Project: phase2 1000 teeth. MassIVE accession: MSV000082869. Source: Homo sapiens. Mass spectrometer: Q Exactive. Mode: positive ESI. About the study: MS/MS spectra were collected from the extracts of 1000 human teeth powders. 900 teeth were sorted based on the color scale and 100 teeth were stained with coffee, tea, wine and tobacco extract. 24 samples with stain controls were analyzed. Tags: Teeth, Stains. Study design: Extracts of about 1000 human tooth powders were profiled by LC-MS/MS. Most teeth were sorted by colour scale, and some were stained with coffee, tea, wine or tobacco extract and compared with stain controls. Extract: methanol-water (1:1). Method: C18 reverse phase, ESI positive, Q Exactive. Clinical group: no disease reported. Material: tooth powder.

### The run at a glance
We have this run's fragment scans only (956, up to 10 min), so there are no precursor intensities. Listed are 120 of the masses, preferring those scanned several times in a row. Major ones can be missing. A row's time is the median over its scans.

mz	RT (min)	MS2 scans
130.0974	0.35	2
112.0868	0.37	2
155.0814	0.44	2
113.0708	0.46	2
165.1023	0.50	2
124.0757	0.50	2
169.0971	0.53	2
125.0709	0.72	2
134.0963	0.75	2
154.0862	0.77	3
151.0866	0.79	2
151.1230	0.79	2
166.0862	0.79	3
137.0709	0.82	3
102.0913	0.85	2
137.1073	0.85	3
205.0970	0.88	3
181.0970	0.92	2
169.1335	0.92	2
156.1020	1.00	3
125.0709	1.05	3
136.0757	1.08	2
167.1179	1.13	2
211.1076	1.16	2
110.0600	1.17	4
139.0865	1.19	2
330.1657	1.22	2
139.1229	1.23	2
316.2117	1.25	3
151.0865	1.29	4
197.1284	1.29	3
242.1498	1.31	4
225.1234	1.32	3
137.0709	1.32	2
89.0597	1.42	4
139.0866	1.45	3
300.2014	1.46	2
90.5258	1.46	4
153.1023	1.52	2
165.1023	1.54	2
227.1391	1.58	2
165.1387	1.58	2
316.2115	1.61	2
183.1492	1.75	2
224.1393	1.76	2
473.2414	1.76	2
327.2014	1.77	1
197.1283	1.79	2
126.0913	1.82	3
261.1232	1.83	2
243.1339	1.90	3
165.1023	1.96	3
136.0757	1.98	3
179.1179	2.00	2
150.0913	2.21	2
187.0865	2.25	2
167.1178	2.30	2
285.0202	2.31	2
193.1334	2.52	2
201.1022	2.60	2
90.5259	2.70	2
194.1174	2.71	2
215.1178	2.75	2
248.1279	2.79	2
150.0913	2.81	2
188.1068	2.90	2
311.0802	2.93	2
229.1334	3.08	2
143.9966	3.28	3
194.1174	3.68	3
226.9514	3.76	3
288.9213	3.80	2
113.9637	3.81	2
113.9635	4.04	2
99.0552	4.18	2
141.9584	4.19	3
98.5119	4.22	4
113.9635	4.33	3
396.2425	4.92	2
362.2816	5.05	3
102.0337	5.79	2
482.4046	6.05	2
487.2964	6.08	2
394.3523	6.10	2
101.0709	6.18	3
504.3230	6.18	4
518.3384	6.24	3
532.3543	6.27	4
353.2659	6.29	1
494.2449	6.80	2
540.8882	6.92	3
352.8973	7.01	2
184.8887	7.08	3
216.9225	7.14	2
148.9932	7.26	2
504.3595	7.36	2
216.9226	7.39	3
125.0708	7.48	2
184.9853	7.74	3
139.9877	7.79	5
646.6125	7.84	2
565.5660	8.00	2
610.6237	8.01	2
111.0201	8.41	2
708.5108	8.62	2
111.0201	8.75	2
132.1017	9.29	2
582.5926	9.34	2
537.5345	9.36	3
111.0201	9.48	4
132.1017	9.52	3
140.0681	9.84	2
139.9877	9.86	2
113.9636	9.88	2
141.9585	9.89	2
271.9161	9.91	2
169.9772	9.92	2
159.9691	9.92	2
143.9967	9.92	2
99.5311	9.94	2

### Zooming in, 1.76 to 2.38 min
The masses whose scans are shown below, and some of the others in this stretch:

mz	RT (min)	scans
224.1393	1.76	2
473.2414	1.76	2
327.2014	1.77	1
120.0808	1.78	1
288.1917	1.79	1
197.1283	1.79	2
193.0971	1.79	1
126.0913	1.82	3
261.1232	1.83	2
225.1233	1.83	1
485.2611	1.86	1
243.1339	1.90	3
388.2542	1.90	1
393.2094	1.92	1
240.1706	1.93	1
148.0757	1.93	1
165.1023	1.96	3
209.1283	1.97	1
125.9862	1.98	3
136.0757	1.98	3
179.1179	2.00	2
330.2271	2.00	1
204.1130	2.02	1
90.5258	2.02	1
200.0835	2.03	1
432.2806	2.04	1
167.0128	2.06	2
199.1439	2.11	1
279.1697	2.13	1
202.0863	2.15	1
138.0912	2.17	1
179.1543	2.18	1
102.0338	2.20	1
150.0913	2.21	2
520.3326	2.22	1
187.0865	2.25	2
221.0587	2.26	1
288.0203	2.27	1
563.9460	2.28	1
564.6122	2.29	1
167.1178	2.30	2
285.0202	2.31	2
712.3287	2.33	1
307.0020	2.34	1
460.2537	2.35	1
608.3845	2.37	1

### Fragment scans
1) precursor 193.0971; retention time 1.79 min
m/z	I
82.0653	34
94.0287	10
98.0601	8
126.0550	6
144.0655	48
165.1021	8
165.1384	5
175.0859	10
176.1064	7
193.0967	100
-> Best ion formula, uncertain: C10H13N2O2+.
Fragment ions:
  m/z 193.0967 C10H13N2O2+ (precursor)
  m/z 175.0859 C10H11N2O+
  m/z 165.1021 C9H13N2O+
  m/z 126.0550 C6H8NO2+
  m/z 98.0601 C5H8NO+
  m/z 94.0287 C5H4NO+
  m/z 82.0653 C5H8N+

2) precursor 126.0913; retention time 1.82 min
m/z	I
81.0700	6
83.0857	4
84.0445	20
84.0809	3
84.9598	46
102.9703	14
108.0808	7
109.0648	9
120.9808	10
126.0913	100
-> Composition C7H12NO+; not identified further.

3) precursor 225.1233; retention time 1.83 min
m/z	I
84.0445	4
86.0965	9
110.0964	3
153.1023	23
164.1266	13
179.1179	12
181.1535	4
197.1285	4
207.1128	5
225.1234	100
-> Best ion formula, uncertain: C11H17N2O3+.
Fragment ions:
  m/z 225.1234 C11H17N2O3+ (precursor)
  m/z 207.1128 C11H15N2O2+
  m/z 197.1285 C10H17N2O2+
  m/z 179.1179 C10H15N2O+
  m/z 153.1023 C8H13N2O+
  m/z 110.0964 C7H12N+
  m/z 86.0965 C5H12N+
  m/z 84.0445 C4H6NO+

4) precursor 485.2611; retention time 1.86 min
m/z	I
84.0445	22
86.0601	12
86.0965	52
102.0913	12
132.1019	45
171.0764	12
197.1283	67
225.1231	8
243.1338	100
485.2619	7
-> Best ion formula, uncertain: C22H37N4O8+. Likely class: Carboxylic acids and derivatives.
Fragment ions:
  m/z 485.2619 C22H37N4O8+ (precursor)
  m/z 243.1338 C11H19N2O4+
  m/z 225.1231 C11H17N2O3+
  m/z 197.1283 C10H17N2O2+
  m/z 171.0764 C7H11N2O3+
  m/z 132.1019 C6H14NO2+
  m/z 102.0913 C5H12NO+
  m/z 86.0965 C5H12N+
  m/z 86.0601 C4H8NO+
  m/z 84.0445 C4H6NO+

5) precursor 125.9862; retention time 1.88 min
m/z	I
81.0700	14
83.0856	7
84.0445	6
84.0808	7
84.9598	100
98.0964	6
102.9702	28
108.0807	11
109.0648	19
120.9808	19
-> Likely calcium adduct ion: CaC3H4NO2+. A better scan would help confirm this.

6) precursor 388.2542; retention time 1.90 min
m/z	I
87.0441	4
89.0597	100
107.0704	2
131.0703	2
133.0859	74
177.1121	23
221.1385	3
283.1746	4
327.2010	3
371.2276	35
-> Best structure, with high confidence: Octaethylene glycol, OCCOCCOCCOCCOCCOCCOCCOCCO (C16H34O9, [M+NH4]+).
Fragment ions:
  m/z 371.2276 C16H35O9+
  m/z 283.1746 C12H27O7+ from *OCCOCCOCCOCCOCCOCCO
  m/z 177.1121 C8H17O4+ from *CCOCCOCCOCCO
  m/z 133.0859 C6H13O3+ from *CCOCCOCCO
  m/z 89.0597 C4H9O2+ from *CCOCCO
Candidates for C16H34O9 [M+NH4]+, with the chance of each:
  Octaethylene glycol, OCCOCCOCCOCCOCCOCCOCCOCCO: 0.92
  something else: 0.08

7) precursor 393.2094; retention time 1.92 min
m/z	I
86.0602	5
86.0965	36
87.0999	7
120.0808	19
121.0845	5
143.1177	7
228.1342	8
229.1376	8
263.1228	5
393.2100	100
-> Elutes with scan 6, and together they fit one molecule, C16H34O9, as [M+NH4]+ there and [M+Na]+ here. Going by this scan only: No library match. Formula: undetermined. Fragments with one fitting formula: 120.0808 C8H10N+, 86.0965 C5H12N+, 86.0602 C4H8NO+.

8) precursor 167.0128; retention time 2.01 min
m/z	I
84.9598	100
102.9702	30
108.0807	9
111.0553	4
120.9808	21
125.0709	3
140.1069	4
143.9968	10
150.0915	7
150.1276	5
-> Likely inorganic or metal-containing ion.

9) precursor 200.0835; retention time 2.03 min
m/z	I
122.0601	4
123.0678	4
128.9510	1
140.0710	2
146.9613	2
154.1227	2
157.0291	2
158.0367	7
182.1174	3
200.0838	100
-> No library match. Formula: undetermined. Precursor loses C3H6 to 158.0367. Fragments with one fitting formula: 122.0601 C7H8NO+.

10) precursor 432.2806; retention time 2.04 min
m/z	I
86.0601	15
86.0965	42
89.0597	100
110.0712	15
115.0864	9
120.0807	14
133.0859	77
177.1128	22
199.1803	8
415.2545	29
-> Best ion formula, uncertain: C18H42NO10+.
Fragment ions:
  m/z 415.2545 C18H39O10+
  m/z 177.1128 C8H17O4+
  m/z 133.0859 C6H13O3+
  m/z 89.0597 C4H9O2+

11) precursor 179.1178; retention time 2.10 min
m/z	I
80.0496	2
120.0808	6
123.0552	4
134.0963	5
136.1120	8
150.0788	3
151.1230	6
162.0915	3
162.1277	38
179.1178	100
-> Composition C10H15N2O+; not identified further.

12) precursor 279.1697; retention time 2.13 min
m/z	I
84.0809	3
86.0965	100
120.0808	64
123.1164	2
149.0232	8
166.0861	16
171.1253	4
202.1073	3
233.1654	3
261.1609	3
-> Tentatively H-Leu-Phe-OH, CC(C)CC(N)C(=O)NC(Cc1ccccc1)C(=O)O or a related isomer (C15H22N2O3, [M+H]+).
Fragment ions:
  m/z 166.0861 C9H12NO2+
  m/z 149.0232 C8H5O3+
  m/z 120.0808 C8H10N+
  m/z 86.0965 C5H12N+

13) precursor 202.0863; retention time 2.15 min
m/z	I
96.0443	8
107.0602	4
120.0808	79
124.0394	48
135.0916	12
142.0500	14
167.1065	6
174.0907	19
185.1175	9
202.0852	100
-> Best ion formula, uncertain: C12H12NO2+.
Fragment ions:
  m/z 202.0852 C12H12NO2+ (precursor)
  m/z 174.0907 C11H12NO+
  m/z 124.0394 C6H6NO2+
  m/z 120.0808 C8H10N+
  m/z 96.0443 C5H6NO+

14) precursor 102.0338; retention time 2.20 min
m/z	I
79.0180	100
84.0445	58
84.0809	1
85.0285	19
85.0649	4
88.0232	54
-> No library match. Formula: undetermined.

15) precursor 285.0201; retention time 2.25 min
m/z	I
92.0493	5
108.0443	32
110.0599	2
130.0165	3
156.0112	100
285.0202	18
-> Putatively Sulfachloropyridazine (C10H9ClN4O2S, [M+H]+): Nc1ccc(S(=O)(=O)Nc2ccc(Cl)nn2)cc1.
Fragment ions:
  m/z 285.0202 C10H10ClN4O2S+ (precursor)
  m/z 156.0112 C6H6NO2S+ from *S(=O)(=O)c1ccc(N)cc1
  m/z 130.0165 C4H5ClN3+ from *Nc1ccc(Cl)nn1
  m/z 110.0599 C6H8NO+
  m/z 108.0443 C6H6NO+
  m/z 92.0493 C6H6N+ from *c1ccc(N)cc1

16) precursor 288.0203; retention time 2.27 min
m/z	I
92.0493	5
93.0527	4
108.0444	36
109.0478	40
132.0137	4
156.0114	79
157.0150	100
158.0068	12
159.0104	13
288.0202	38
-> Likely Cc1onc(NS(=O)(=O)c2ccc(N)cc2)c1Cl (C10H10ClN3O3S, [M+H]+).
Fragment ions:
  m/z 288.0202 C10H11ClN3O3S+ (precursor)
  m/z 159.0104 C6H7O3S+
  m/z 156.0114 C6H6NO2S+ from *S(=O)(=O)c1ccc(N)cc1
  m/z 108.0444 C6H6NO+
  m/z 92.0493 C6H6N+ from *c1ccc(N)cc1
Candidates for C10H10ClN3O3S [M+H]+, with the chance of each:
  Cc1onc(NS(=O)(=O)c2ccc(N)cc2)c1Cl: 0.73
  something else: 0.27

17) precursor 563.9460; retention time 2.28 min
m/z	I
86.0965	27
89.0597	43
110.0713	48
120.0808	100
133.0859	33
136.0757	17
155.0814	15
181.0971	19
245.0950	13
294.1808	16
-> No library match. Formula: undetermined. Fragments with one fitting formula: 120.0808 C8H10N+, 89.0597 C4H9O2+, 86.0965 C5H12N+.

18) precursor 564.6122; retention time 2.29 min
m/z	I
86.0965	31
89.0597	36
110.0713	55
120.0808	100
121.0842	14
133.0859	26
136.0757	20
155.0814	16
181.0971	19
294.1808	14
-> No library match. Formula: undetermined. Fragments with one fitting formula: 120.0808 C8H10N+, 89.0597 C4H9O2+, 86.0965 C5H12N+.

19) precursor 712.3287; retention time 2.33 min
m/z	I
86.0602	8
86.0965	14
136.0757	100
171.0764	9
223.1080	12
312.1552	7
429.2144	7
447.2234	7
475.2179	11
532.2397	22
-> Ion C34H46N7O10+, likely [M+H]+ of C34H45N7O10; structure open.
Fragment ions:
  m/z 532.2397 C25H34N5O8+
  m/z 475.2179 C23H31N4O7+
  m/z 429.2144 C22H29N4O5+
  m/z 223.1080 C11H15N2O3+
  m/z 171.0764 C7H11N2O3+
  m/z 136.0757 C8H10NO+
  m/z 86.0965 C5H12N+
  m/z 86.0602 C4H8NO+
Candidates for C34H45N7O10 [M+H]+, with the chance of each:
  CC(C)CC(NC(=O)C1CCC(=O)N1)C(=O)NC(CO)C(=O)NC(Cc1ccc(O)cc1)C(=O)NCC(=O)NC(Cc1ccc(O)cc1)C(N)=O (in silico): 0.11
  CCC(C)C(NC(=O)C1CCC(=O)N1)C(=O)NC(CO)C(=O)NC(Cc1ccc(O)cc1)C(=O)NCC(=O)NC(Cc1ccc(O)cc1)C(N)=O (in silico): 0.03
  something else: 0.86

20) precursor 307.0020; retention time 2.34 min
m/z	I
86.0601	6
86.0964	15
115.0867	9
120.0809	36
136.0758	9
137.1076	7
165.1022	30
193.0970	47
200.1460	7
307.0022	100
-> Elutes with scan 15, and the two masses fit one molecule, C10H9ClN4O2S, as [M+H]+ there and [M+Na]+ here. The ion is then C10H9ClN4NaO2S+.

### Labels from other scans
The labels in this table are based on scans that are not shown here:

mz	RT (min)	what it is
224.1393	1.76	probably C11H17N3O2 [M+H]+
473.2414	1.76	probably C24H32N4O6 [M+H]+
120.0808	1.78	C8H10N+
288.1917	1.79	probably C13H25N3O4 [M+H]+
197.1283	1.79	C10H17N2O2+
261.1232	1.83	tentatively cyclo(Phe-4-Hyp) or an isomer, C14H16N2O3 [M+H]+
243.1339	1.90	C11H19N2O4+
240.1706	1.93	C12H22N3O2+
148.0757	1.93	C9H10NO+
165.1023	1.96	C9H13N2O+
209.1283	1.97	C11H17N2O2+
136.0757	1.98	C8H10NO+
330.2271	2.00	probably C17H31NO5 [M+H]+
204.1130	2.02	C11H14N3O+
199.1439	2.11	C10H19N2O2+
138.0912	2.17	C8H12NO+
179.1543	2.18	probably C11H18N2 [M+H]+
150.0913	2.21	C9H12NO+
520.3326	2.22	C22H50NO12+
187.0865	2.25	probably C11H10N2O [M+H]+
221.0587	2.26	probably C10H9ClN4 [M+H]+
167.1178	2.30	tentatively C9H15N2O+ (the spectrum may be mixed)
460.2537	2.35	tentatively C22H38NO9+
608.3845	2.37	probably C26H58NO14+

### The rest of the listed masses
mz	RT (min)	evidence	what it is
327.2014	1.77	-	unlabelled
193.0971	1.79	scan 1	tentatively C10H13N2O2+
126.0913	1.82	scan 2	probably C7H12NO+
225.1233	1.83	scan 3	tentatively C11H17N2O3+
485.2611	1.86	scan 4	tentatively C22H37N4O8+
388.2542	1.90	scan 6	Octaethylene glycol, C16H34O9 [M+NH4]+, usually a lab contaminant
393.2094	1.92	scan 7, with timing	probably [M+Na]+ of the molecule that gives 388.2542 (Octaethylene glycol), usually a lab contaminant
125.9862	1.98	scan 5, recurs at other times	probably a calcium adduct ion (perhaps background, or a peak's tail)
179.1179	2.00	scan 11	probably C10H15N2O+
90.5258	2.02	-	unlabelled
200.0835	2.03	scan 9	unlabelled
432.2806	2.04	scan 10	tentatively C18H42NO10+
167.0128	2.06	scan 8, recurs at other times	probably an inorganic or metal-containing ion (perhaps background, or a peak's tail)
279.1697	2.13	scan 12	tentatively H-Leu-Phe-OH or an isomer, C15H22N2O3 [M+H]+
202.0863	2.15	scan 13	tentatively C12H12NO2+
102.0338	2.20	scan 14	unlabelled
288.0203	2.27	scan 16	likely Cc1onc(NS(=O)(=O)c2ccc(N)cc2)c1Cl, C10H10ClN3O3S [M+H]+, often an added standard
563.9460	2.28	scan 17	unlabelled
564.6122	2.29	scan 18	unlabelled
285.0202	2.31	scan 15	putatively Sulfachloropyridazine, C10H9ClN4O2S [M+H]+, often an added standard
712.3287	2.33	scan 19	probably C34H45N7O10 [M+H]+
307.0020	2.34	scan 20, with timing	probably [M+Na]+ of the molecule that gives 285.0202 (putatively Sulfachloropyridazine), often an added standard

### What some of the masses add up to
- At 1.90 min, 2 masses probably come from one molecule, Octaethylene glycol (C16H34O9), usually a lab contaminant: 388.2542 [M+NH4]+ and 393.2094 [M+Na]+.
- At 2.31 min, 2 masses probably come from one molecule, putatively Sulfachloropyridazine (C10H9ClN4O2S), often an added standard: 285.0202 [M+H]+ and 307.0020 [M+Na]+.